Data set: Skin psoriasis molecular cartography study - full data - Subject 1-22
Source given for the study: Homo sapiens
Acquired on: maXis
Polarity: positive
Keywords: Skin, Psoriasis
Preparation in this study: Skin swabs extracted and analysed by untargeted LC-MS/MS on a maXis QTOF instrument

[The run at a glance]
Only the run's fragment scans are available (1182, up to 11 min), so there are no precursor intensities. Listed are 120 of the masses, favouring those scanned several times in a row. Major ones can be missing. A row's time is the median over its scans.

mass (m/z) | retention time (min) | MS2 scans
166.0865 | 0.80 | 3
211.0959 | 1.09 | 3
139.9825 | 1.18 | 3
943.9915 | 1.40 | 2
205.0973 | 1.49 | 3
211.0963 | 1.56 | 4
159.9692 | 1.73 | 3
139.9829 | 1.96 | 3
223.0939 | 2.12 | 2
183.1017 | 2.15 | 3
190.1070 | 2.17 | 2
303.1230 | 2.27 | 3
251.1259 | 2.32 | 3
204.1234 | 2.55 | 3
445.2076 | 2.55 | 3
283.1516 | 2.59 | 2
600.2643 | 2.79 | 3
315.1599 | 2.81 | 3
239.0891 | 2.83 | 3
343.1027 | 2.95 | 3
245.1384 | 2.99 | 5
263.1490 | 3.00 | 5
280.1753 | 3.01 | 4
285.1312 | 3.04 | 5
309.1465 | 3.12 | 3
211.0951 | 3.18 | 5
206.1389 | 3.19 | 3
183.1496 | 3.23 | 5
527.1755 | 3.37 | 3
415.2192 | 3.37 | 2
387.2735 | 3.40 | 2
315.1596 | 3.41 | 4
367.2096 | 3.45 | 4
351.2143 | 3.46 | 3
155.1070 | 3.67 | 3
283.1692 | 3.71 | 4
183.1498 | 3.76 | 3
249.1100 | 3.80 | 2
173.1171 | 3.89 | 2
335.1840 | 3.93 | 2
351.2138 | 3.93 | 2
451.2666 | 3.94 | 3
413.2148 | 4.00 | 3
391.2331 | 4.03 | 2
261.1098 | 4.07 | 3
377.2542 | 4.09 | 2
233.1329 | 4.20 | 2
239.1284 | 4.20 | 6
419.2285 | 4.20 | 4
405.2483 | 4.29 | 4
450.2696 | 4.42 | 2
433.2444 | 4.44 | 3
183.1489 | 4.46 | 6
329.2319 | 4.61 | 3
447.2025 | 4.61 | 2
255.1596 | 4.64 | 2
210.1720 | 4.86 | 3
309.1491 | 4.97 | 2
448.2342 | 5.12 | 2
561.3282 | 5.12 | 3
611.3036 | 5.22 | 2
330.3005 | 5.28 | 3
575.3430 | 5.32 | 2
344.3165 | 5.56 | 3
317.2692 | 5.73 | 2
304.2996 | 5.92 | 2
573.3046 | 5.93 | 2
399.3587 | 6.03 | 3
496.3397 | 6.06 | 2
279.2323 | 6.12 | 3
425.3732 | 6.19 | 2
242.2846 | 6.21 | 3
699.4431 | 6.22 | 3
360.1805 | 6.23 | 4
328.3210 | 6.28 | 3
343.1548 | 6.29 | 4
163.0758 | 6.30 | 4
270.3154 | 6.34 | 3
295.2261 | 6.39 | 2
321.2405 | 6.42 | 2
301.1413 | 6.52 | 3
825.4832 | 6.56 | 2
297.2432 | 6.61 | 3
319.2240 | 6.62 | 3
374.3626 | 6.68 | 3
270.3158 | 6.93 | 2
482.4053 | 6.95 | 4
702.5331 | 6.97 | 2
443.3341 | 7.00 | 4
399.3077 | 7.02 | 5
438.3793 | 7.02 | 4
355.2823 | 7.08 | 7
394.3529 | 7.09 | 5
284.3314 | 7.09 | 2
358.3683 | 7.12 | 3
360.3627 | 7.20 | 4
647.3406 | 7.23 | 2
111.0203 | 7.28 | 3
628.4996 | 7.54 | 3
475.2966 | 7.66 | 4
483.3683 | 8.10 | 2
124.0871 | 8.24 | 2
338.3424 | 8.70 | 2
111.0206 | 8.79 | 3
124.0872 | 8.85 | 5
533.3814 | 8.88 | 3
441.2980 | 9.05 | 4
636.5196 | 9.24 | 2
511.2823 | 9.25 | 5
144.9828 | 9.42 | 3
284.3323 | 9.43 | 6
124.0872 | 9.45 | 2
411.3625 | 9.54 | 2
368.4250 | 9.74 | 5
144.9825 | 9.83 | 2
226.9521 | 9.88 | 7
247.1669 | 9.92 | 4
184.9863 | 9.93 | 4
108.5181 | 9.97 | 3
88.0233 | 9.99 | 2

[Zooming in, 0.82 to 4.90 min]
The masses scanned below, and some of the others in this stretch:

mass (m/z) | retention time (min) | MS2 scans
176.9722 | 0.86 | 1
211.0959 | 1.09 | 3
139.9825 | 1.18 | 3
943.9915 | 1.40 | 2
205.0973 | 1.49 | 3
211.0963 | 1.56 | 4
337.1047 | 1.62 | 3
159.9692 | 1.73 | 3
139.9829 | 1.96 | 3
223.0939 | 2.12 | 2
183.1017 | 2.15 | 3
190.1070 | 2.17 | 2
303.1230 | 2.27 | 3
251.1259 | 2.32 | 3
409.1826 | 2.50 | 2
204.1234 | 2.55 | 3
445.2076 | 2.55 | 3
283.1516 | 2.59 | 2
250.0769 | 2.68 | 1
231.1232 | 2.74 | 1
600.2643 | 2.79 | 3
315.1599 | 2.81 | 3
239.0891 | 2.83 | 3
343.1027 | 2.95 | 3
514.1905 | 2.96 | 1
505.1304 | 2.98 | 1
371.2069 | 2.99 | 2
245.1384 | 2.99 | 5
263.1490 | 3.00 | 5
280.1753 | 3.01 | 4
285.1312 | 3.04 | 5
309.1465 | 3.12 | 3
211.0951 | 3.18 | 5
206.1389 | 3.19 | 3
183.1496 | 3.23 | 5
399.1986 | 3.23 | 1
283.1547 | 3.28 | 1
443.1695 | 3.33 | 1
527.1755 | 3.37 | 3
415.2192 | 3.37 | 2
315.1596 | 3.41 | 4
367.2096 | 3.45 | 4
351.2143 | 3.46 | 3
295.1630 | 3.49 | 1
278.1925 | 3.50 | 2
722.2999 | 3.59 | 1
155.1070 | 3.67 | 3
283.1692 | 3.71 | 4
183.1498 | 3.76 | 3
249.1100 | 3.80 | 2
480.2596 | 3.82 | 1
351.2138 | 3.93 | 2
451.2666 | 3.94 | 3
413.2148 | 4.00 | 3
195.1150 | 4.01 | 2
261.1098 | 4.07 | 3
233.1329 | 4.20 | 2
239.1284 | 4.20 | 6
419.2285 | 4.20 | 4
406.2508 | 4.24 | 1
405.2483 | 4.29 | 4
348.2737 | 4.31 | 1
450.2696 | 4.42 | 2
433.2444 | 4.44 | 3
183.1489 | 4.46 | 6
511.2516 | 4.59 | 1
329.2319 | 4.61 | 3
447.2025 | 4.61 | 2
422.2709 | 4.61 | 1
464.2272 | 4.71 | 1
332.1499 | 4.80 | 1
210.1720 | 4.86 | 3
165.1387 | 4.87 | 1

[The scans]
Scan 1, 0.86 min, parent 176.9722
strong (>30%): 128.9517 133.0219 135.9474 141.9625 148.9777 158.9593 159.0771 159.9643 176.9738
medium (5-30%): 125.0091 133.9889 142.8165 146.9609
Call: Best ion formula, uncertain: CH7O6P2+. Some main peaks are unassigned, so the spectrum may be mixed.

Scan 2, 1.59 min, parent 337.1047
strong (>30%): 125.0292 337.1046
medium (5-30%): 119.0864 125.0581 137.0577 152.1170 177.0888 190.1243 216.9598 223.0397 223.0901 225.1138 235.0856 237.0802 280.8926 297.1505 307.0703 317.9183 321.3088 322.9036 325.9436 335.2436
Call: Best ion formula, uncertain: C18H18NaO5+. Another ion of the same compound would help confirm this. Some main peaks are unassigned, so the spectrum may be mixed.

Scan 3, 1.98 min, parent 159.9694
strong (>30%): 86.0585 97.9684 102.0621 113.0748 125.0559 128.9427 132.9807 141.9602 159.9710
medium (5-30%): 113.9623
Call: Best ion formula, uncertain: C4H2NO4S+. The call may need more than this one scan. Some main peaks are unassigned, so the spectrum may be mixed.

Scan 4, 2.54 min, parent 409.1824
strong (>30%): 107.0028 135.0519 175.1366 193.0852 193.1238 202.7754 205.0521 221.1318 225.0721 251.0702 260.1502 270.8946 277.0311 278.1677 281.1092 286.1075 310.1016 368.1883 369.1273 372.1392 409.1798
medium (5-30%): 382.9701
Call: Best ion formula, uncertain: C19H30NaO8+. Another ion of the same compound would help confirm this. Some main peaks are unassigned, so the spectrum may be mixed.

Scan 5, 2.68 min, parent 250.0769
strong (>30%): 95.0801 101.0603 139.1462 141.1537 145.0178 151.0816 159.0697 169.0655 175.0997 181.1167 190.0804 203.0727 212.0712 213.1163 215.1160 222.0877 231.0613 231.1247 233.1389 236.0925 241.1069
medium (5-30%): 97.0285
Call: Low-mass fragments fit 101.0603 C5H9O2+. No confident formula. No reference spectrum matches.

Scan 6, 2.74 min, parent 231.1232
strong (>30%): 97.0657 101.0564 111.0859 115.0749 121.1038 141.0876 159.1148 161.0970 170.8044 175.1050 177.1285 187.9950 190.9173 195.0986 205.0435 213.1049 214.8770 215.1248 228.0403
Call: Best ion formula, uncertain: C11H19O5+. A better scan would help confirm this. Some main peaks are unassigned, so the spectrum may be mixed.

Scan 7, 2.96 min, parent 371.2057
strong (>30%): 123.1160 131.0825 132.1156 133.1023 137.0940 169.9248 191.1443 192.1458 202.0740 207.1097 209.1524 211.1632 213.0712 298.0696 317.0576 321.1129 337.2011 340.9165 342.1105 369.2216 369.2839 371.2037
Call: Best ion formula, uncertain: C19H31O7+. Some main peaks are unassigned, so the spectrum may be mixed.

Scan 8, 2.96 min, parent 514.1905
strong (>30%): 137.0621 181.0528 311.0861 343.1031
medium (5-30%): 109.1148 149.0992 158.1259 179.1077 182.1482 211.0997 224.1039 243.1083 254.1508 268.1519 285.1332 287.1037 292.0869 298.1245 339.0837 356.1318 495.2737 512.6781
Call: Best ion formula, uncertain: C23H32NO12+.
Assigned peaks: 179.1077 C11H15O2+; 181.0528 C12H7NO+•; 211.0997 C14H13NO+•; 224.1039 C12H16O4+•; 243.1083 C8H19O8+; 254.1508 C14H22O4+•; 285.1332 C14H21O6+; 292.0869 C7H18NO11+; 343.1031 C15H19O9+; 356.1318 C16H22NO8+

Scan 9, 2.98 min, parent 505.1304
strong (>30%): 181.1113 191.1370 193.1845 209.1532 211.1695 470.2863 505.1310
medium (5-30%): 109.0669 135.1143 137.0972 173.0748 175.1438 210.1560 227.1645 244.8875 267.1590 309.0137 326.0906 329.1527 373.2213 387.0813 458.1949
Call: Best ion formula, uncertain: C22H26NaO12+. A better scan would help confirm this.

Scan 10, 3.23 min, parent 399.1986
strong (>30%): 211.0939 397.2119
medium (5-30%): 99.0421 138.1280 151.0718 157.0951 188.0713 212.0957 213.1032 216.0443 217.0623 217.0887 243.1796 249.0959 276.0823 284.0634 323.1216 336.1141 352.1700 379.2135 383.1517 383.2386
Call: Ion formula C18H32NaO8+; adduct and structure open. Another ion of the same compound would help confirm this. Some main peaks are unassigned, so the spectrum may be mixed.

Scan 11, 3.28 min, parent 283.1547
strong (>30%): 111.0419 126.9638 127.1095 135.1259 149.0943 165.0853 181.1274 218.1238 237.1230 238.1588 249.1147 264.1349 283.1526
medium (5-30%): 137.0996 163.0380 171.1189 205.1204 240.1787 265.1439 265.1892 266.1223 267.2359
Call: Ion formula C15H23O5+; adduct and structure open. A better scan would help confirm this. Some main peaks are unassigned, so the spectrum may be mixed.

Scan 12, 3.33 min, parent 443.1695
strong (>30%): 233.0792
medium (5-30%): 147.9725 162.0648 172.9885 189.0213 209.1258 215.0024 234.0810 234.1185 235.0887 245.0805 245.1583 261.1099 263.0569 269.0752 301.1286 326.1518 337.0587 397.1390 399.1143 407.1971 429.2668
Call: Best ion formula, uncertain: C22H28NaO8+. A better scan would help confirm this.
Assigned peaks: 245.0805 C14H13O4+; 301.1286 C14H21O7+

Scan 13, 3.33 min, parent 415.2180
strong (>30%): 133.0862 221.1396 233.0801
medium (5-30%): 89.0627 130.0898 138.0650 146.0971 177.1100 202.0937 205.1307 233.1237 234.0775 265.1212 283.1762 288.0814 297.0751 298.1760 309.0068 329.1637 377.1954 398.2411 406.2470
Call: Precursor loses C5H8O4 to 283.1762. Low-mass fragments fit 146.0971 C10H12N+. No confident formula. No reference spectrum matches.

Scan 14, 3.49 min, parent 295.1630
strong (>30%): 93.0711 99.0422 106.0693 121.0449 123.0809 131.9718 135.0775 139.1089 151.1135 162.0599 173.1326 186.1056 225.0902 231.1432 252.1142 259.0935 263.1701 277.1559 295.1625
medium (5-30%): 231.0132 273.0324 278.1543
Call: Best ion formula, uncertain: C15H23N2O4+. A better scan would help confirm this. Some main peaks are unassigned, so the spectrum may be mixed.

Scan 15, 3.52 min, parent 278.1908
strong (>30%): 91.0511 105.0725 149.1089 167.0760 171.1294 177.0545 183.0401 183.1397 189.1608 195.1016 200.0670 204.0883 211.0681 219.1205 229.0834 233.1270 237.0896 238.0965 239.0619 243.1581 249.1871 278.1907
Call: Best ion formula, uncertain: C20H24N+. A better scan would help confirm this. Some main peaks are unassigned, so the spectrum may be mixed.

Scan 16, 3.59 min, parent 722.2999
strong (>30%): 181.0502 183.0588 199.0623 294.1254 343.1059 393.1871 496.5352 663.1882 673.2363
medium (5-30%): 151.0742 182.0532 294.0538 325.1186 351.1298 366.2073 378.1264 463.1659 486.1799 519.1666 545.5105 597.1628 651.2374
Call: Best ion formula, uncertain: C35H48NO15+. Another ion of the same compound would help confirm this.
Assigned peaks: 151.0742 C9H11O2+; 181.0502 C9H9O4+; 199.0623 C12H9NO2+•; 343.1059 C18H17NO6+•; 351.1298 C14H23O10+; 366.2073 C23H28NO3+; 393.1871 C28H25O2+; 463.1659 C16H31O15+; 486.1799 C18H32NO14+; 519.1666 C22H31O14+

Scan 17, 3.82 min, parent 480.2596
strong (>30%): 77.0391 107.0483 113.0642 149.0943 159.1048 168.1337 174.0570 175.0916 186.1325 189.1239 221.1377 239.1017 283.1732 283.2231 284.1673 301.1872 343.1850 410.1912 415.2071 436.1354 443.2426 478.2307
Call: Best ion formula, uncertain: C25H38NO8+. Some main peaks are unassigned, so the spectrum may be mixed.

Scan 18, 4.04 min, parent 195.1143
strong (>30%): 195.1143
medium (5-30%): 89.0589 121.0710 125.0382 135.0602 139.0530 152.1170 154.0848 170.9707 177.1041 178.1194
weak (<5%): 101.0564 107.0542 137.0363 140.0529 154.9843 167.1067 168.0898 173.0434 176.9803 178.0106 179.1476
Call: Best ion formula, uncertain: C8H20O3P+. The call may need more than this one scan.

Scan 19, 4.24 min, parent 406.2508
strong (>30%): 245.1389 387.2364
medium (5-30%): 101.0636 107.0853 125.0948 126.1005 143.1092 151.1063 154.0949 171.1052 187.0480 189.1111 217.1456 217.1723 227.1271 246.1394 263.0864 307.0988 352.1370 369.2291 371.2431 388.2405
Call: Low-mass fragments fit 151.1063 C5H15N2O3+, 107.0853 C8H11+. No confident formula. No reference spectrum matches.

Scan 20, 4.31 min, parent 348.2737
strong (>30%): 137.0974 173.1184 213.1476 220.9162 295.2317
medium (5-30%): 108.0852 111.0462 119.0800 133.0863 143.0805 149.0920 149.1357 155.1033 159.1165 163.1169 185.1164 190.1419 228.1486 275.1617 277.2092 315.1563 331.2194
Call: Best ion formula, uncertain: C18H38NO5+. Some main peaks are unassigned, so the spectrum may be mixed.

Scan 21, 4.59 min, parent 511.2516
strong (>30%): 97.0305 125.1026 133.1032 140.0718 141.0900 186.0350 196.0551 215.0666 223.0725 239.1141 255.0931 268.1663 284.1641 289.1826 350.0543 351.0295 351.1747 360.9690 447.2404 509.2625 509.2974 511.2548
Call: Best ion formula, uncertain: C24H40NaO10+. Another ion of the same compound would help confirm this. Some main peaks are unassigned, so the spectrum may be mixed.

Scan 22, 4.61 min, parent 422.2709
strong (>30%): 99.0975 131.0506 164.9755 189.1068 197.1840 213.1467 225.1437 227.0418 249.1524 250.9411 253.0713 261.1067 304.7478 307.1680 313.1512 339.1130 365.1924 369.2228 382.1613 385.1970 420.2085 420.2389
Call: No confident formula. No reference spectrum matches.

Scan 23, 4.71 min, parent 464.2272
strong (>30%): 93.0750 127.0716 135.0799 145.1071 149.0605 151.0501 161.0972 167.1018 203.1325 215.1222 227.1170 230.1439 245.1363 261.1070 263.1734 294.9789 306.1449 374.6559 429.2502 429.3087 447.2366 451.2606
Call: Best ion formula, uncertain: C24H34NO8+. Another ion of the same compound would help confirm this. Some main peaks are unassigned, so the spectrum may be mixed.

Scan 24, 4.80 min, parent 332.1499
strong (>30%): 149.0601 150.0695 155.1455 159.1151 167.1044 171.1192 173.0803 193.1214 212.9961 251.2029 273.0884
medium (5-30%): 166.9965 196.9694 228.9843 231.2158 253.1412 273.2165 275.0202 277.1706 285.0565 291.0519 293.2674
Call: Best ion formula, uncertain: C18H22NO5+. A better scan would help confirm this. Some main peaks are unassigned, so the spectrum may be mixed.

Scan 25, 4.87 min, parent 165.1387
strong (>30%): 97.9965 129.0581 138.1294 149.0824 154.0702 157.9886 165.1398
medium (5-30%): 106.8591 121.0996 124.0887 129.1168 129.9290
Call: Best ion formula, uncertain: C10H17N2+. A better scan would help confirm this. Some main peaks are unassigned, so the spectrum may be mixed.

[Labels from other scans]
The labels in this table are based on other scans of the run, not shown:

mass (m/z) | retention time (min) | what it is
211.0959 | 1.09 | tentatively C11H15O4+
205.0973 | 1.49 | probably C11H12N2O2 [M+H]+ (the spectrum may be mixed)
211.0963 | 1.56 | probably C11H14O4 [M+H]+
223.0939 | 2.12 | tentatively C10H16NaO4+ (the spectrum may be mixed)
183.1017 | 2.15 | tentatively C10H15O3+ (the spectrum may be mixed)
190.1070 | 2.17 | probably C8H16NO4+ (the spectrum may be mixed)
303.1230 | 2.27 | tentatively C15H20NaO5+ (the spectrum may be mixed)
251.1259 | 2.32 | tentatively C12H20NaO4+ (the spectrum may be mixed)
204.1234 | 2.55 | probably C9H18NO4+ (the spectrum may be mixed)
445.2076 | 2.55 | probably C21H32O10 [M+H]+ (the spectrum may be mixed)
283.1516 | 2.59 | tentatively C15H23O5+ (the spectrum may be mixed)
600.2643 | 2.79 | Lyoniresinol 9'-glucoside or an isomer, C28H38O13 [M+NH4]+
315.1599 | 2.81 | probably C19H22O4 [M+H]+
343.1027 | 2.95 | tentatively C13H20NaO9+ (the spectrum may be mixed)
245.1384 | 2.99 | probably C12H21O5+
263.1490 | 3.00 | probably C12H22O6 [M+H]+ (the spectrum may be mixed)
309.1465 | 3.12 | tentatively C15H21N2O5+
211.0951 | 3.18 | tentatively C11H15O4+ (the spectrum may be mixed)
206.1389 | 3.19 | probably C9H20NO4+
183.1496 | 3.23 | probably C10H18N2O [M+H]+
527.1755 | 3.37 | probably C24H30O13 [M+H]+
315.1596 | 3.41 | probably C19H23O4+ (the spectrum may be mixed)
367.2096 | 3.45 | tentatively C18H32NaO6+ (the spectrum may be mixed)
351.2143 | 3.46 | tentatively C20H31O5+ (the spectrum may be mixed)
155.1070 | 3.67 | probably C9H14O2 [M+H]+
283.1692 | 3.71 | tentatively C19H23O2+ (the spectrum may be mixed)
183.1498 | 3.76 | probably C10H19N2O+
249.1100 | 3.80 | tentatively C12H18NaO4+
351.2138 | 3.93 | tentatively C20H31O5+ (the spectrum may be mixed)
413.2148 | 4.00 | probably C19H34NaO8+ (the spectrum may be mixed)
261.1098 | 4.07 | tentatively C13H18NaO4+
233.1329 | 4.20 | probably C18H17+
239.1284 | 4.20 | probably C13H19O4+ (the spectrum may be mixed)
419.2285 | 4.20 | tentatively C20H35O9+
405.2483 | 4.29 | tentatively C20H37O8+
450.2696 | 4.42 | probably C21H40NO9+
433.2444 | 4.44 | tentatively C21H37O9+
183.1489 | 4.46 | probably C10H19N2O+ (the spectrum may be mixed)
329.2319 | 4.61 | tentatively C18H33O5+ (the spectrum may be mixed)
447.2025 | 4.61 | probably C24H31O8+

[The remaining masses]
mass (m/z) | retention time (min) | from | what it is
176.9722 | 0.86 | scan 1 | tentatively CH7O6P2+ (the spectrum may be mixed)
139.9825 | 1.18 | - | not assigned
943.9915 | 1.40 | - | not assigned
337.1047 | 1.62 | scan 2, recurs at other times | tentatively C18H18NaO5+ (the spectrum may be mixed) (perhaps background, or a peak's tail)
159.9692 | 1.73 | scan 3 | tentatively C4H2NO4S+ (the spectrum may be mixed)
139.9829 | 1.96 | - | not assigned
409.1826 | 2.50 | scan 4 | tentatively C19H30NaO8+ (the spectrum may be mixed)
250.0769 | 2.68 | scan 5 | not assigned
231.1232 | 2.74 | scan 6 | tentatively C11H19O5+ (the spectrum may be mixed)
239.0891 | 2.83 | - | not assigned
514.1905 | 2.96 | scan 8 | tentatively C23H32NO12+
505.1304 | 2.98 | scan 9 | tentatively C22H26NaO12+
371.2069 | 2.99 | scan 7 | tentatively C19H31O7+ (the spectrum may be mixed)
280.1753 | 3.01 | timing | probably [M+NH4]+ of the molecule that gives 263.1490 (C12H22O6)
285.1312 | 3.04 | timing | probably [M+Na]+ of the molecule that gives 263.1490 (C12H22O6)
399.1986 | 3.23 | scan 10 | probably C18H32NaO8+ (the spectrum may be mixed)
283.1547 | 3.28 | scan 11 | probably C15H23O5+ (the spectrum may be mixed)
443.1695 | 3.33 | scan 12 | tentatively C22H28NaO8+
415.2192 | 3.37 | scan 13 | not assigned
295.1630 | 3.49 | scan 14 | tentatively C15H23N2O4+ (the spectrum may be mixed)
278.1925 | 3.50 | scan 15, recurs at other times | tentatively C20H24N+ (the spectrum may be mixed) (perhaps background, or a peak's tail)
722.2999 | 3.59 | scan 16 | tentatively C35H48NO15+
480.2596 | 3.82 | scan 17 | tentatively C25H38NO8+ (the spectrum may be mixed)
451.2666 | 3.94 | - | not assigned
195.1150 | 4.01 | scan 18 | tentatively C8H20O3P+
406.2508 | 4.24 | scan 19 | not assigned
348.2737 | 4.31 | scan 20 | tentatively C18H38NO5+ (the spectrum may be mixed)
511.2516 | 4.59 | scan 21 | tentatively C24H40NaO10+ (the spectrum may be mixed)
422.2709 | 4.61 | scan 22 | not assigned
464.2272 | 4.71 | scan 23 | tentatively C24H34NO8+ (the spectrum may be mixed)
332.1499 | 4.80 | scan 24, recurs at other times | tentatively C18H22NO5+ (the spectrum may be mixed) (perhaps background, or a peak's tail)
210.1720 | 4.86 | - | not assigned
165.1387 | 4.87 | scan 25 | tentatively C10H17N2+ (the spectrum may be mixed)

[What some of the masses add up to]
- At 3.00 min, 3 masses probably come from one molecule, C12H22O6: 263.1490 [M+H]+, 285.1312 [M+Na]+ and 280.1753 [M+NH4]+.